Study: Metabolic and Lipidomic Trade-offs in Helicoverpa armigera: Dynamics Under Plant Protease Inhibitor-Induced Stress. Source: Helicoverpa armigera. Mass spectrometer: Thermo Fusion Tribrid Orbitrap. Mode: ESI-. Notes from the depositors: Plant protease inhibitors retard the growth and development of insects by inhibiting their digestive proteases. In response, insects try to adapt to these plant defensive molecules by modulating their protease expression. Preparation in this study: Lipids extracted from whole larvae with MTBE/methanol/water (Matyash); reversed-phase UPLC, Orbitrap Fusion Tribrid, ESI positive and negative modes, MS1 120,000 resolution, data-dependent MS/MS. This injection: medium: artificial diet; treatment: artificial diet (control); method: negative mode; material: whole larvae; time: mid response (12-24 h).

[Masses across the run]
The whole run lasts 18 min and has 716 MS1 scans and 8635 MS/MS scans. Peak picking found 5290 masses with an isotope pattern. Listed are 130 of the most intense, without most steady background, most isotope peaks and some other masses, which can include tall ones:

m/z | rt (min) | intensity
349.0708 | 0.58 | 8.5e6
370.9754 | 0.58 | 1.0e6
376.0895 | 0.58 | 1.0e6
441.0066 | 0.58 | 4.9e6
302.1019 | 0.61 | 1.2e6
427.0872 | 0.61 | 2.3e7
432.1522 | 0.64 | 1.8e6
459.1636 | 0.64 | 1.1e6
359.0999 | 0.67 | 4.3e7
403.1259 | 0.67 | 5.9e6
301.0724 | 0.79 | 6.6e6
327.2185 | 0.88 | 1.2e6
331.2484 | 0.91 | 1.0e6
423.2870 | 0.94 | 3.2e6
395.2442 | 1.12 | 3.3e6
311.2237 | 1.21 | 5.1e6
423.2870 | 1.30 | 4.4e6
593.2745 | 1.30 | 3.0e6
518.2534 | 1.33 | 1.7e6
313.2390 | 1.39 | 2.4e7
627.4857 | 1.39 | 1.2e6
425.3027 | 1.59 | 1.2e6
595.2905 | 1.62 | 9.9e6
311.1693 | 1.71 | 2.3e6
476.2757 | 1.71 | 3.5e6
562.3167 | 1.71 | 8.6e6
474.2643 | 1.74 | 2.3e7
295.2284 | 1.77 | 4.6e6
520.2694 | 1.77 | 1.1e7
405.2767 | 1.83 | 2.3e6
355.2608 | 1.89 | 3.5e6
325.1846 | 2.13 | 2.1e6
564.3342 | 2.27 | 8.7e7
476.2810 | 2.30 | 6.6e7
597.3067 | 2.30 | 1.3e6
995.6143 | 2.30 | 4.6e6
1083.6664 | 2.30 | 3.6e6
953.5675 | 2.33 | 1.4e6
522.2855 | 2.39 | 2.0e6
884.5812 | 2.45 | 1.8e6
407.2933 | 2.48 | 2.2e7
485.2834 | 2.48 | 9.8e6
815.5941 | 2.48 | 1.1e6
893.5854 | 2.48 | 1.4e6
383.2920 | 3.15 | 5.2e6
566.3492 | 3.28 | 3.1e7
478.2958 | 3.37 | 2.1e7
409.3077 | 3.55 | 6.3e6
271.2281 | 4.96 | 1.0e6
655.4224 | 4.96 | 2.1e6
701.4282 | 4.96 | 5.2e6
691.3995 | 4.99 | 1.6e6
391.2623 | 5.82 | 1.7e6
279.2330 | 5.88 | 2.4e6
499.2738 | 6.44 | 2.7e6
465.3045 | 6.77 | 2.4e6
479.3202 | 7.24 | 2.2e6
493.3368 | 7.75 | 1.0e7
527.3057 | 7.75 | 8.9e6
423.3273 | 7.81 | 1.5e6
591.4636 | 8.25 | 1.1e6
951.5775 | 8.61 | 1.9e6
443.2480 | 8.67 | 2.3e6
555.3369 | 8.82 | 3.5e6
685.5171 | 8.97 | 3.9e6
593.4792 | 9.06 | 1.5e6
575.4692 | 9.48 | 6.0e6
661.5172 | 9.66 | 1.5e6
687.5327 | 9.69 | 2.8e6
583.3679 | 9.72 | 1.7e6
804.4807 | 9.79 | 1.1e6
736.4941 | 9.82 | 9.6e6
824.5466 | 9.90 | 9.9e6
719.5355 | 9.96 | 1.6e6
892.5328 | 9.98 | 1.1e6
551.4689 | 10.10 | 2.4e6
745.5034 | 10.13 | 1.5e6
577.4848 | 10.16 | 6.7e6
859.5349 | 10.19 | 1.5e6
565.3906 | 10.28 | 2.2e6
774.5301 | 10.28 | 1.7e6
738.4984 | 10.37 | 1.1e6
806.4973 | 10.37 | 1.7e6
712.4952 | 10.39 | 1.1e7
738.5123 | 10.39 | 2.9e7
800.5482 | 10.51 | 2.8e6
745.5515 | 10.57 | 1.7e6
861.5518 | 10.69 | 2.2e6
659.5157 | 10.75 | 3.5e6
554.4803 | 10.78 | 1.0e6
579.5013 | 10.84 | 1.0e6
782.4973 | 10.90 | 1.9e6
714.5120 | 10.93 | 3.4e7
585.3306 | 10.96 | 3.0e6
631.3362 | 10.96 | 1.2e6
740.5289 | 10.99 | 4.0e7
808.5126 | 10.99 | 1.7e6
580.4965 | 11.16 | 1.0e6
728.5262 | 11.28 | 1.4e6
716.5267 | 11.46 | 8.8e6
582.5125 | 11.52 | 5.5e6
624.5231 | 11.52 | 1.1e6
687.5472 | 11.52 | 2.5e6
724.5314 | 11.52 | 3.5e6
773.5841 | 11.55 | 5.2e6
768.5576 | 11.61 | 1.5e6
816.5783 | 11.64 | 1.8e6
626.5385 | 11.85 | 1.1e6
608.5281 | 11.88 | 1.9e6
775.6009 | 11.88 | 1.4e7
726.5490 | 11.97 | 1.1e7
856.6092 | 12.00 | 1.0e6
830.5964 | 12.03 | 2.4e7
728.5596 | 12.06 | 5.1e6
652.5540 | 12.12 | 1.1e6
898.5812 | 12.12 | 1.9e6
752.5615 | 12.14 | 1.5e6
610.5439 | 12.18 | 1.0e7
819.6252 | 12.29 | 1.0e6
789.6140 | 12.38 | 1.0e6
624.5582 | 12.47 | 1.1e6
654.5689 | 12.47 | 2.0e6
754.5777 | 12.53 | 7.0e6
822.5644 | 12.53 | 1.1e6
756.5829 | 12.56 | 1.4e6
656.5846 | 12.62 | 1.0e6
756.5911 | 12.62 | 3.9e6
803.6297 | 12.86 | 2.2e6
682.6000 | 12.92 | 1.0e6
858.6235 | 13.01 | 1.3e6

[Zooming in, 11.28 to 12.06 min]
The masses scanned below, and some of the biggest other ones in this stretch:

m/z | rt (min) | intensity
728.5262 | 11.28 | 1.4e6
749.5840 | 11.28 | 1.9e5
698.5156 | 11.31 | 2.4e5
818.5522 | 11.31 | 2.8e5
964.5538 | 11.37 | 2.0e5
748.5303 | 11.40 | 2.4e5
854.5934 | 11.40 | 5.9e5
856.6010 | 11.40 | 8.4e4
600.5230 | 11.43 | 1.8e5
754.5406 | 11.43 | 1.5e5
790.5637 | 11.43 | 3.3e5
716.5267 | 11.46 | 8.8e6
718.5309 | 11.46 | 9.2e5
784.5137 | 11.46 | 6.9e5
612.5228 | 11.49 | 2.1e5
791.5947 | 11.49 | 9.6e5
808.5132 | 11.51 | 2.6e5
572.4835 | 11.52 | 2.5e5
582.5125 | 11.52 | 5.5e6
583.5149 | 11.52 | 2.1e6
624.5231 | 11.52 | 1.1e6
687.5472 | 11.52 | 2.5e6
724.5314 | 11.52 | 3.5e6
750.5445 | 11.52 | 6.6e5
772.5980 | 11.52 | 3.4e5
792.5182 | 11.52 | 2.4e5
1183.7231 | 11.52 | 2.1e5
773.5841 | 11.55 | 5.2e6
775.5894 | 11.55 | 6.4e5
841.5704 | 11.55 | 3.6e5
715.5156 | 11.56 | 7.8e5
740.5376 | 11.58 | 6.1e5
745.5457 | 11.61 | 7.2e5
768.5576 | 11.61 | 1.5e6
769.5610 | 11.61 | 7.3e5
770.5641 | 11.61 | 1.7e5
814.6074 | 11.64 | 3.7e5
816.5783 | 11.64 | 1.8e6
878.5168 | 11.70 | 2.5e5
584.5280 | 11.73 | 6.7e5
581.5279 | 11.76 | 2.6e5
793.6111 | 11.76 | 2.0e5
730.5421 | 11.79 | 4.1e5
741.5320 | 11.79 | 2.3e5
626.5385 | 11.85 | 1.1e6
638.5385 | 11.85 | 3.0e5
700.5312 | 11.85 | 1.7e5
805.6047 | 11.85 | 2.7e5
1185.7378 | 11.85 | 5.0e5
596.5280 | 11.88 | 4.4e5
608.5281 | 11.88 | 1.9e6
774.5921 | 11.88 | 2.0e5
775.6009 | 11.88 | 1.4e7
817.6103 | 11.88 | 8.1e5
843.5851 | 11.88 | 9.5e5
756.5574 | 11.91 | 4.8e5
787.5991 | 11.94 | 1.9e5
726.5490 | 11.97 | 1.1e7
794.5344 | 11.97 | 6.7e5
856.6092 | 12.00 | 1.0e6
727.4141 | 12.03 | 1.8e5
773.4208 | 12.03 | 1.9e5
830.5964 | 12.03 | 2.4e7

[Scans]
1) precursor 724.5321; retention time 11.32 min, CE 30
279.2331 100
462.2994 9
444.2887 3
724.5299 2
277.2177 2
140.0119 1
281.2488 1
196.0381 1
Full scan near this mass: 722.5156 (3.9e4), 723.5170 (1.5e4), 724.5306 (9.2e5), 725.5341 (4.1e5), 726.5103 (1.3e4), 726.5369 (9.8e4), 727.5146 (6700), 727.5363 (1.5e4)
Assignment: Ion C41H75NO7P-, likely [M-H]- of C41H76NO7P; structure open. Class: Glycerophospholipids.
Peaks:
  m/z 279.2331 C18H31O2-
  m/z 462.2994 C23H45NO6P-
  m/z 724.5299 C41H75NO7P- precursor

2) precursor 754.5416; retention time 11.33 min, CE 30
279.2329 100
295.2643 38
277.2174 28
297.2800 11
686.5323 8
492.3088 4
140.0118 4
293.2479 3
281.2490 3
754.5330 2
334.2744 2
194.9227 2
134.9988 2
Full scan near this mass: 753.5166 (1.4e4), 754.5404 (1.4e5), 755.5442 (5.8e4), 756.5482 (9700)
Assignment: The fragments point to phosphatidylethanolamine: PE 18:2_19:1, C42H78NO8P, [M-H]-. Double-bond positions are not determined.
Peaks:
  m/z 277.2174 C18H29O2-
  m/z 279.2329 C18H31O2-
  m/z 295.2643 C19H35O2-
  m/z 297.2800 C19H37O2-
  m/z 754.5330 C42H77NO8P- precursor

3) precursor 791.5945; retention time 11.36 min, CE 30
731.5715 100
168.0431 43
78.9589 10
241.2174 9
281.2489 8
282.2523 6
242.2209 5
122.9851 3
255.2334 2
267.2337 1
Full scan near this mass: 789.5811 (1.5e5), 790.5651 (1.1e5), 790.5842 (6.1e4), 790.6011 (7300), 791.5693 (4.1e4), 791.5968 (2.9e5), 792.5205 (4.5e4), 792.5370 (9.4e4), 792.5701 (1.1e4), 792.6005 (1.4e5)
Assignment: A weak lead: SM 36:1;O3, C41H83N2O7P, [M+HCOO]-.
Peaks:
  m/z 78.9589 O3P-
  m/z 168.0431 C4H11NO4P-
  m/z 241.2174 C15H29O2-
  m/z 281.2489 C18H33O2-
  m/z 731.5715 C40H80N2O7P- (C2H4O2 lost)

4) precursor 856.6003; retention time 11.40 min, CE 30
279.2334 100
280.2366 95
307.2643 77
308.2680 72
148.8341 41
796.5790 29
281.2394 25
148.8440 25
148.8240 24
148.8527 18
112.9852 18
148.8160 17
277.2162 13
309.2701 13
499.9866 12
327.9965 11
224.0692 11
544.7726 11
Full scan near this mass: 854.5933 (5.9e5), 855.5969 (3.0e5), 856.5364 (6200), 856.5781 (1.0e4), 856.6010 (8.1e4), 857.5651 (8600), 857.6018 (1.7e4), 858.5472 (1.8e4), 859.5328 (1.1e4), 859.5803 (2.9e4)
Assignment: Ion formula C47H85NO10P-; adduct and structure open. The selected precursor is its M+2 isotope peak.

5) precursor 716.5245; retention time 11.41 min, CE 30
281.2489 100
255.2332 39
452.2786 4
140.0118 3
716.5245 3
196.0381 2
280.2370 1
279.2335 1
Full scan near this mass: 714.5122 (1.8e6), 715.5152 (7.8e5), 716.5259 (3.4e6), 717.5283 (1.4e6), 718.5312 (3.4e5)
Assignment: PE 16:0_18:1, C39H76NO8P, [M-H]-; phosphatidylethanolamine by its class-specific fragments. Double-bond positions are not determined.
Peaks:
  m/z 255.2332 C16H31O2-
  m/z 281.2489 C18H33O2-
  m/z 716.5245 C39H75NO8P- precursor

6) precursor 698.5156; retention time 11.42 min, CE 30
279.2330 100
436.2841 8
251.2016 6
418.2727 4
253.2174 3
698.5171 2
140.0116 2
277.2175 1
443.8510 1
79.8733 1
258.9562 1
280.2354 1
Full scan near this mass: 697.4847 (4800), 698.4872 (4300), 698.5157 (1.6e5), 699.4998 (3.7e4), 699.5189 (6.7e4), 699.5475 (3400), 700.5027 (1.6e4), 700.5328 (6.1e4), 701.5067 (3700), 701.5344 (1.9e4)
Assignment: Ion C39H73NO7P-, likely [M-H]- of C39H74NO7P; structure open. Class: Glycerophospholipids.
Peaks:
  m/z 251.2016 C16H27O2-
  m/z 279.2330 C18H31O2-
  m/z 436.2841 C21H43NO6P-
  m/z 698.5171 C39H73NO7P- precursor

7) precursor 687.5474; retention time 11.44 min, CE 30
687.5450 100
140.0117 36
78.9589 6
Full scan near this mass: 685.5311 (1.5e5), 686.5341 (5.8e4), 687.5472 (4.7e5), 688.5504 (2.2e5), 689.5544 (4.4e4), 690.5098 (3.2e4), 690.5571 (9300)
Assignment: Probably PE-Cer 36:1;O2, C38H77N2O6P, as [M-H]-.
Peaks:
  m/z 78.9589 O3P-
  m/z 140.0117 C2H7NO4P-
  m/z 687.5450 C38H76N2O6P- precursor

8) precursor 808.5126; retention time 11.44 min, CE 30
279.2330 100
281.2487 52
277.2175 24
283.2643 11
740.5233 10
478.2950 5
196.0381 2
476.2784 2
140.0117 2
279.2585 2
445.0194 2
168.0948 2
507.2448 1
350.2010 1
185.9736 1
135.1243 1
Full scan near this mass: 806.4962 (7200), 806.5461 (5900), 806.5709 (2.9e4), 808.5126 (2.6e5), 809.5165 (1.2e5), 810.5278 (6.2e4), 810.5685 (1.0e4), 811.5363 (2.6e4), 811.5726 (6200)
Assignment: Probably PE 36:3, C41H76NO8P, as [M-H+HCOONa]-. This ion alone may not settle the call.
Peaks:
  m/z 277.2175 C18H29O2-
  m/z 279.2330 C18H31O2-
  m/z 281.2487 C18H33O2-
  m/z 283.2643 C18H35O2-
  m/z 478.2950 C23H45NO7P-

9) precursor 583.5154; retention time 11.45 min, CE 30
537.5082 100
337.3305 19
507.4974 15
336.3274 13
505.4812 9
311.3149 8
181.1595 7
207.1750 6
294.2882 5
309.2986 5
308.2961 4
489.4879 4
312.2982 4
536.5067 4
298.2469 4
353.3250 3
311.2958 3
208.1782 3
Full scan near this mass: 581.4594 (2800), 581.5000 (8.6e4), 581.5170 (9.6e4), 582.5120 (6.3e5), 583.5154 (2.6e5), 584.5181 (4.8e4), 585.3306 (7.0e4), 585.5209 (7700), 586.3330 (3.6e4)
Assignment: Ion formula C35H68NO5-; adduct and structure open. The selected precursor is its M+1 isotope peak.

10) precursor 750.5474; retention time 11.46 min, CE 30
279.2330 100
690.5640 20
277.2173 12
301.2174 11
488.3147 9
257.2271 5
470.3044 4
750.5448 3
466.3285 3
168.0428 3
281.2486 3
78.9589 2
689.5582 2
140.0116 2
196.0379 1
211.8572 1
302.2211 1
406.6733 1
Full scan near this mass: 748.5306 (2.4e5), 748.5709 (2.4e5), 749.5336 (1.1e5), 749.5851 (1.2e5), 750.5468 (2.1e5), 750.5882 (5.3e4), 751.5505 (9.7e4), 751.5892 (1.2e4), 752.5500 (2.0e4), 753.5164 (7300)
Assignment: Appears at about the same time as scan 7, and together they fit one molecule, C38H77N2O6P, as [M-H]- there and [M+NO3]- here. Without that clue: Best ion formula, uncertain: C43H77NO7P-. This ion alone may not settle the call.
Peaks:
  m/z 257.2271 C19H29-
  m/z 277.2173 C18H29O2-
  m/z 279.2330 C18H31O2-
  m/z 301.2174 C20H29O2-
  m/z 488.3147 C25H47NO6P-
  m/z 750.5448 C43H77NO7P- precursor

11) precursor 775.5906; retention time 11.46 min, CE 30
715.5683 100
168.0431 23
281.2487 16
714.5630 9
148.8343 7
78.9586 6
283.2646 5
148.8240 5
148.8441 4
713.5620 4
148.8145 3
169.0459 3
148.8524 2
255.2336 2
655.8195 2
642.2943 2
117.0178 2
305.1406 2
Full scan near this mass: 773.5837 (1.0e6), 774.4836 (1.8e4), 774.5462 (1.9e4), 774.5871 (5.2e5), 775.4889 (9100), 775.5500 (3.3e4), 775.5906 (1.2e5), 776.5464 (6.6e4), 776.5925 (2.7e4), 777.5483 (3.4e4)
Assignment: A weak lead: SM 36:2;O2, C41H81N2O6P, [M+HCOO]-. The selected precursor is its M+2 isotope peak.

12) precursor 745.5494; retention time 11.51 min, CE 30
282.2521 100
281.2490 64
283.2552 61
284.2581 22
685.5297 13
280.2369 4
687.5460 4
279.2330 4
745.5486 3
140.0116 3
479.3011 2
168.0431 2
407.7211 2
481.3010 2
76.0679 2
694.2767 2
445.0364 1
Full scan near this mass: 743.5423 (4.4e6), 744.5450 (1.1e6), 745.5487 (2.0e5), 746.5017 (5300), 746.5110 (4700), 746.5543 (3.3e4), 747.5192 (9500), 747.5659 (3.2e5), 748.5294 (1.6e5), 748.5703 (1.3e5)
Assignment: Best ion formula, uncertain: C40H78N2O8P-. This ion alone may not settle the call.
Peaks:
  m/z 281.2490 C18H33O2-
  m/z 685.5297 C38H74N2O6P- (C2H4O2 lost)
  m/z 745.5486 C40H78N2O8P- precursor

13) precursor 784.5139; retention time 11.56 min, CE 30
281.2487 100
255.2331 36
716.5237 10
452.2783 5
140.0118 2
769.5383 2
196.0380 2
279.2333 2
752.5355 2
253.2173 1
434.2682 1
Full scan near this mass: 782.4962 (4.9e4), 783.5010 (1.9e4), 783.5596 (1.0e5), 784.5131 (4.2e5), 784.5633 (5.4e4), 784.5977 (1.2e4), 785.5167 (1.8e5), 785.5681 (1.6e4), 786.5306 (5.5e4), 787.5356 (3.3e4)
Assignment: Appears at about the same time as scan 5, and the two masses fit one molecule, C39H76NO8P, as [M-H]- there and [M-H+HCOONa]- here. Probably PE 34:1, C39H76NO8P, as [M-H+HCOONa]-. This ion alone may not settle the call.
Peaks:
  m/z 255.2331 C16H31O2-
  m/z 281.2487 C18H33O2-

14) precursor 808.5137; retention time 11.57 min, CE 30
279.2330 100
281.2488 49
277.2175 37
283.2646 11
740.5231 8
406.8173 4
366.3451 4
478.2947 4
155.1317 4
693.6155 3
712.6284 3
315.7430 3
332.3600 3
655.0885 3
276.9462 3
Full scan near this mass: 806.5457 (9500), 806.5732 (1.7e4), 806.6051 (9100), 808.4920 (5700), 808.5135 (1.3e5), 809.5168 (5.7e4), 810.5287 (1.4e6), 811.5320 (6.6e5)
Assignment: Probably PS 38:5, C44H76NO10P, as [M-H]-. A better scan would help confirm this.
Peaks:
  m/z 277.2175 C18H29O2-
  m/z 279.2330 C18H31O2-
  m/z 281.2488 C18H33O2-
  m/z 283.2646 C18H35O2-

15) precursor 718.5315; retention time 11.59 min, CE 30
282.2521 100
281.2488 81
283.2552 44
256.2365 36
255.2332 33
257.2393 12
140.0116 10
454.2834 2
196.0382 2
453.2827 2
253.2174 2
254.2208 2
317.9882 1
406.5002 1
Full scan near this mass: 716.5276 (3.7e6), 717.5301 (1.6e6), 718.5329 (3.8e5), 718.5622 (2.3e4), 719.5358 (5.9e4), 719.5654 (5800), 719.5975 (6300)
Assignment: Ion formula C39H75NO8P-; adduct and structure open. Class: Glycerophospholipids. The selected precursor is its M+2 isotope peak.

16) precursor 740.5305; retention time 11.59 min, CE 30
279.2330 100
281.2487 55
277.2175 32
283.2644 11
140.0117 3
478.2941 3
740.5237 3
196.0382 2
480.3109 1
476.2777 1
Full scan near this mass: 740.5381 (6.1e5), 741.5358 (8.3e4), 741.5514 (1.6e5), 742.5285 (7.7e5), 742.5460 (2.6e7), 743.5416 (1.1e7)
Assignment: Ranked ion formulas (unconfirmed): C41H74NO10- 0.27.

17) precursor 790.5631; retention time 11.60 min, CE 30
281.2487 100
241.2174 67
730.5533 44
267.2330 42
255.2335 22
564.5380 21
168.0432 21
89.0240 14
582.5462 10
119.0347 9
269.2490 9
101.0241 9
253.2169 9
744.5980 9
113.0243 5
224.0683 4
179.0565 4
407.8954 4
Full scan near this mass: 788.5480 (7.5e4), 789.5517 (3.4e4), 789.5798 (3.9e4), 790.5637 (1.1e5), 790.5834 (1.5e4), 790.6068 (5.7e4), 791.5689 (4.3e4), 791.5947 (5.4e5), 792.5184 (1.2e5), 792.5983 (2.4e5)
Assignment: Probably PC 33:1, C41H80NO8P, as [M+HCOO]-.
Peaks:
  m/z 89.0240 C3H5O3-
  m/z 101.0241 C4H5O3-
  m/z 113.0243 C5H5O3-
  m/z 119.0347 C4H7O4-
  m/z 168.0432 C4H11NO4P-
  m/z 179.0565 C6H11O6-
  m/z 224.0683 C7H15NO5P-
  m/z 241.2174 C15H29O2-
  m/z 253.2169 C16H29O2-
  m/z 255.2335 C16H31O2-
  m/z 267.2330 C17H31O2-
  m/z 269.2490 C17H33O2-
  m/z 281.2487 C18H33O2-
  m/z 564.5380 C36H70NO3-
  m/z 582.5462 C36H72NO4-

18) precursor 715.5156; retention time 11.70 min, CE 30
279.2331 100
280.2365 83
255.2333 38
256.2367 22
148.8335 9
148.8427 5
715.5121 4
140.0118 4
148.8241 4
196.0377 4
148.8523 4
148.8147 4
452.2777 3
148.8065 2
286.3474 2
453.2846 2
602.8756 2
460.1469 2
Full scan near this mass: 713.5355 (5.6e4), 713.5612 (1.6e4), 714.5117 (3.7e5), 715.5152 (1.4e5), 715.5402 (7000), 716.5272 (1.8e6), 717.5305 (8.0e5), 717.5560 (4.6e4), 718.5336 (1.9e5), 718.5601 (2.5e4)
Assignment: A weak lead: PE 34:2, C39H74NO8P, [M-H]-. The selected precursor is its M+1 isotope peak.

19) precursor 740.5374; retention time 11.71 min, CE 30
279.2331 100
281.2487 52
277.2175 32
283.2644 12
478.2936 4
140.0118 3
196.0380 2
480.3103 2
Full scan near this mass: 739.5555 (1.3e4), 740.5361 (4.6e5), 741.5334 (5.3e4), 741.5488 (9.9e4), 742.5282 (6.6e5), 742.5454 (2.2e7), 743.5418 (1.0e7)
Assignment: Ranked ion formulas (unconfirmed): C38H80NO8P2- 0.77. Under C38H80NO8P2-: fragment formulas: 283.2644 C18H35O2-, 281.2487 C18H33O2-, 279.2331 C18H31O2-, 277.2175 C18H29O2-.

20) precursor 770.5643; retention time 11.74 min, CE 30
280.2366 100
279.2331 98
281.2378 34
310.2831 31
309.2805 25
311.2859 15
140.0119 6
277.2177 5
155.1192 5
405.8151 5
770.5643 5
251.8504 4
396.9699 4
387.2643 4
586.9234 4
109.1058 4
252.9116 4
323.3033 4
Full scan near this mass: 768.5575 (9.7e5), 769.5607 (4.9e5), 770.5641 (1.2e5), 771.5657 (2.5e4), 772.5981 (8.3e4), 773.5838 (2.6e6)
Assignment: Best ion formula, uncertain: C43H79NO8P-. The selected precursor is its M+2 isotope peak.

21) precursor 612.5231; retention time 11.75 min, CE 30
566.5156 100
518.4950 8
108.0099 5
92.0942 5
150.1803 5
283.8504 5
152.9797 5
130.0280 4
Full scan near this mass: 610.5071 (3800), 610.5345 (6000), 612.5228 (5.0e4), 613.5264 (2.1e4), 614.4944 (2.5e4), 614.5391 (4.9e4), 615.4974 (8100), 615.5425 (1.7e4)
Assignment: Best ion formula, uncertain: C36H70NO6-.
Peaks:
  m/z 518.4950 C34H64NO2- (C2H6O4 lost)
  m/z 566.5156 C35H68NO4- (CH2O2 lost)

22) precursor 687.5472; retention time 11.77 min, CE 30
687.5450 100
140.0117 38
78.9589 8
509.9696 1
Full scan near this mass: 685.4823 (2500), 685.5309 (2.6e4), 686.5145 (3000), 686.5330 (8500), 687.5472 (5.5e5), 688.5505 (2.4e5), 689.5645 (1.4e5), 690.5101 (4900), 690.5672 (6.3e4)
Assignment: Probably PE-Cer 36:1;O2, C38H77N2O6P, as [M-H]-.
Peaks:
  m/z 78.9589 O3P-
  m/z 140.0117 C2H7NO4P-
  m/z 687.5450 C38H76N2O6P- precursor

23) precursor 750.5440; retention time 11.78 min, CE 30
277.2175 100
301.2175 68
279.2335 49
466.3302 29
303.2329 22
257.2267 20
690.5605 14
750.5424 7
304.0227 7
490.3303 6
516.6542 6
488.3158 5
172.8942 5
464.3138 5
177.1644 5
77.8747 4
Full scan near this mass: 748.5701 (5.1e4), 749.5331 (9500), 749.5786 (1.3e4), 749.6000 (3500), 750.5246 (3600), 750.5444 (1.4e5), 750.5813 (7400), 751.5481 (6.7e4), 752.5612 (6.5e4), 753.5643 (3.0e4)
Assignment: This mass peaks at the same time as that of scan 7, and together they fit one molecule, C38H77N2O6P, as [M-H]- there and [M+NO3]- here. Without that clue: Probably PE O-38:5, C43H78NO7P, as [M-H]-.
Peaks:
  m/z 177.1644 C13H21-
  m/z 257.2267 C19H29-
  m/z 277.2175 C18H29O2-
  m/z 279.2335 C18H31O2-
  m/z 301.2175 C20H29O2-
  m/z 303.2329 C20H31O2-
  m/z 464.3138 C23H47NO6P-
  m/z 466.3302 C23H49NO6P-
  m/z 488.3158 C25H47NO6P-
  m/z 490.3303 C25H49NO6P-
  m/z 750.5424 C43H77NO7P- precursor

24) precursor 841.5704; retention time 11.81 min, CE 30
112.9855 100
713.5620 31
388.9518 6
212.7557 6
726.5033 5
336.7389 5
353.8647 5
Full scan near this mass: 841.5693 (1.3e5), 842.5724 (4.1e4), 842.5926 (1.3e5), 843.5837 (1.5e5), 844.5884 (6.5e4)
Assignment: Best ion formula, uncertain: C43H83N2NaO10P-. This ion alone may not settle the call.
Peaks:
  m/z 112.9855 C2H2NaO4-
  m/z 713.5620 C40H78N2O6P-

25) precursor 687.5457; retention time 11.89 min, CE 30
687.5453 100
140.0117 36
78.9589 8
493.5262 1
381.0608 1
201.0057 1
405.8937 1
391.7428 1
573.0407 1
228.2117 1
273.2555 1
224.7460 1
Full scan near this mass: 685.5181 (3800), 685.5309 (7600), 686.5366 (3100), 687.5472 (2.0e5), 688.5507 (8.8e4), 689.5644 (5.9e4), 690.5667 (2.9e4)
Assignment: Ion C38H76N2O6P-, likely [M-H]- of C38H77N2O6P; structure open. Class: Organic phosphoric acids and derivatives.
Peaks:
  m/z 78.9589 O3P-
  m/z 140.0117 C2H7NO4P-
  m/z 687.5453 C38H76N2O6P- precursor

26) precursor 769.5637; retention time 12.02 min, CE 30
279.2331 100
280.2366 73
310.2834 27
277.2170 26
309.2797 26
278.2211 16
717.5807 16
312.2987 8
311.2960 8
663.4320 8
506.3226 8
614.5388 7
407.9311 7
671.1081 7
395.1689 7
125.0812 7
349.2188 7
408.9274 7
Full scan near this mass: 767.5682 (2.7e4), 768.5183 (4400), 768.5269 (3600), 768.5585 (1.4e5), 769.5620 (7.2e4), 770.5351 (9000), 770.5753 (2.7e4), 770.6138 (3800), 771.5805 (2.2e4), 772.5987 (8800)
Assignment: Probably PE 38:3, C43H80NO8P, as [M-H]-. The selected precursor is its M+1 isotope peak.

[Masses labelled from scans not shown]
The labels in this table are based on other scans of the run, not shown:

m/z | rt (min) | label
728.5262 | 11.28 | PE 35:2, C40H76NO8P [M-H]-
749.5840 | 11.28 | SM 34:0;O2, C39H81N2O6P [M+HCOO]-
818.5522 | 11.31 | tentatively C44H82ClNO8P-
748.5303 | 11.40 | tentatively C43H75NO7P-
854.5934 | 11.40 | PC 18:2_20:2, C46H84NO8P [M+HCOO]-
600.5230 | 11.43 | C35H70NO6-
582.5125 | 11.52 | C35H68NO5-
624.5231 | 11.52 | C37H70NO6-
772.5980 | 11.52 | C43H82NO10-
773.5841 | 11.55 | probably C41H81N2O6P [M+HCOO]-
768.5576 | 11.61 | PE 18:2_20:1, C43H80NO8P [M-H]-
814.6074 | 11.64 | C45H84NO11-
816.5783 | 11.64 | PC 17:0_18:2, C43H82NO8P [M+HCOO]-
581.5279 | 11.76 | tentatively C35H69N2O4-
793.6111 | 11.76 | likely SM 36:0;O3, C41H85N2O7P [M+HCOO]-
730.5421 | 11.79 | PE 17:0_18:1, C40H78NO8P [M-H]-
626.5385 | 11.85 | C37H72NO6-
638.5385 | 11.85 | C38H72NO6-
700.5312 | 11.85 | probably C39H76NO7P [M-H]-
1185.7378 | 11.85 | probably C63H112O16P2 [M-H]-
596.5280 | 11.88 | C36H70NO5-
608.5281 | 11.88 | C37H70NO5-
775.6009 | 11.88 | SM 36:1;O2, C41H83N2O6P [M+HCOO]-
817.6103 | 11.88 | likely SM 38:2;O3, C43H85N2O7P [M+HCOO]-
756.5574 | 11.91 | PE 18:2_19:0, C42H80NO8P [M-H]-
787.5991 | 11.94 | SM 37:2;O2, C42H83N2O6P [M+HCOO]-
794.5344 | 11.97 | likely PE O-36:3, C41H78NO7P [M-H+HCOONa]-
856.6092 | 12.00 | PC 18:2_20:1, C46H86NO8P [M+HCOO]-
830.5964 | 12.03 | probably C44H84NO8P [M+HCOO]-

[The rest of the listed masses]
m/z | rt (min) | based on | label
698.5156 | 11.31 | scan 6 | probably C39H74NO7P [M-H]-
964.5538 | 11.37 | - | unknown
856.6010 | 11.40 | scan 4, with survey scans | probably an isotope peak of 854.5934
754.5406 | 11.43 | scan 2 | PE 18:2_19:1, C42H78NO8P [M-H]-
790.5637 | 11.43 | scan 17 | likely PC 33:1, C41H80NO8P [M+HCOO]-
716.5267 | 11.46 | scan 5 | PE 16:0_18:1, C39H76NO8P [M-H]-
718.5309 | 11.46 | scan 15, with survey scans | probably an isotope peak of 716.5267
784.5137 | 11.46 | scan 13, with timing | probably [M-H+HCOONa]- of the molecule that gives 716.5267 (PE 16:0_18:1)
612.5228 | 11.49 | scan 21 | tentatively C36H70NO6-
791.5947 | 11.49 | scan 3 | tentatively SM 36:1;O3, C41H83N2O7P [M+HCOO]-
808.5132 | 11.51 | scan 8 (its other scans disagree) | likely PE 36:3, C41H76NO8P [M-H+HCOONa]-
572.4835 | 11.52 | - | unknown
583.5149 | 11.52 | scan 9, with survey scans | probably an isotope peak of 582.5125
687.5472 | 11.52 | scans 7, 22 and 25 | likely PE-Cer 36:1;O2, C38H77N2O6P [M-H]-
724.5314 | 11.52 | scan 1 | probably C41H76NO7P [M-H]-
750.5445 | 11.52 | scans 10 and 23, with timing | likely PE O-38:5, C43H78NO7P [M-H]-, though it may just be [M+NO3]- of the molecule that gives 687.5472 (likely PE-Cer 36:1;O2)
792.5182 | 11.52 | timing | probably [M-H+HCOONa]- of the molecule that gives 724.5314 (C41H76NO7P)
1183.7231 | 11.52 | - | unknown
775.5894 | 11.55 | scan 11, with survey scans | probably an isotope peak of 773.5841
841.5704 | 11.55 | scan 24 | tentatively C43H83N2NaO10P-
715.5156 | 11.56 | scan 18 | perhaps an isotope peak of C39H73NO8P-
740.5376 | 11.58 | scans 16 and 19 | unknown
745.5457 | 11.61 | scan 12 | tentatively C40H78N2O8P-
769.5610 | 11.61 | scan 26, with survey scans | probably an isotope peak of 768.5576
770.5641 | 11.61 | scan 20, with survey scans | probably an isotope peak of 768.5576
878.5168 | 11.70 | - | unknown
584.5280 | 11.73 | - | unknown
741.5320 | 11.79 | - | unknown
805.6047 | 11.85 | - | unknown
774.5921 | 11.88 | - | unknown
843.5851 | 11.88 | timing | probably [M+HCOO+HCOONa]- of the molecule that gives 775.6009 (SM 36:1;O2)
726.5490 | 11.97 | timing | probably [M-H]- of the molecule that gives 794.5344 (likely PE O-36:3)
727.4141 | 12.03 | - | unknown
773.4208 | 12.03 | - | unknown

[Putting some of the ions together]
- At 11.46 min, 2 masses probably come from one molecule, PE 16:0_18:1 (C39H76NO8P): 716.5267 [M-H]- and 784.5137 [M-H+HCOONa]-.
- At 11.52 min, 2 masses probably come from one molecule, C41H76NO7P: 724.5314 [M-H]- and 792.5182 [M-H+HCOONa]-.
- At 11.88 min, 2 masses probably come from one molecule, SM 36:1;O2 (C41H83N2O6P): 775.6009 [M+HCOO]- and 843.5851 [M+HCOO+HCOONa]-.
- At 11.97 min, 2 masses probably come from one molecule, likely PE O-36:3 (C41H78NO7P): 794.5344 [M-H+HCOONa]- and 726.5490 [M-H]-.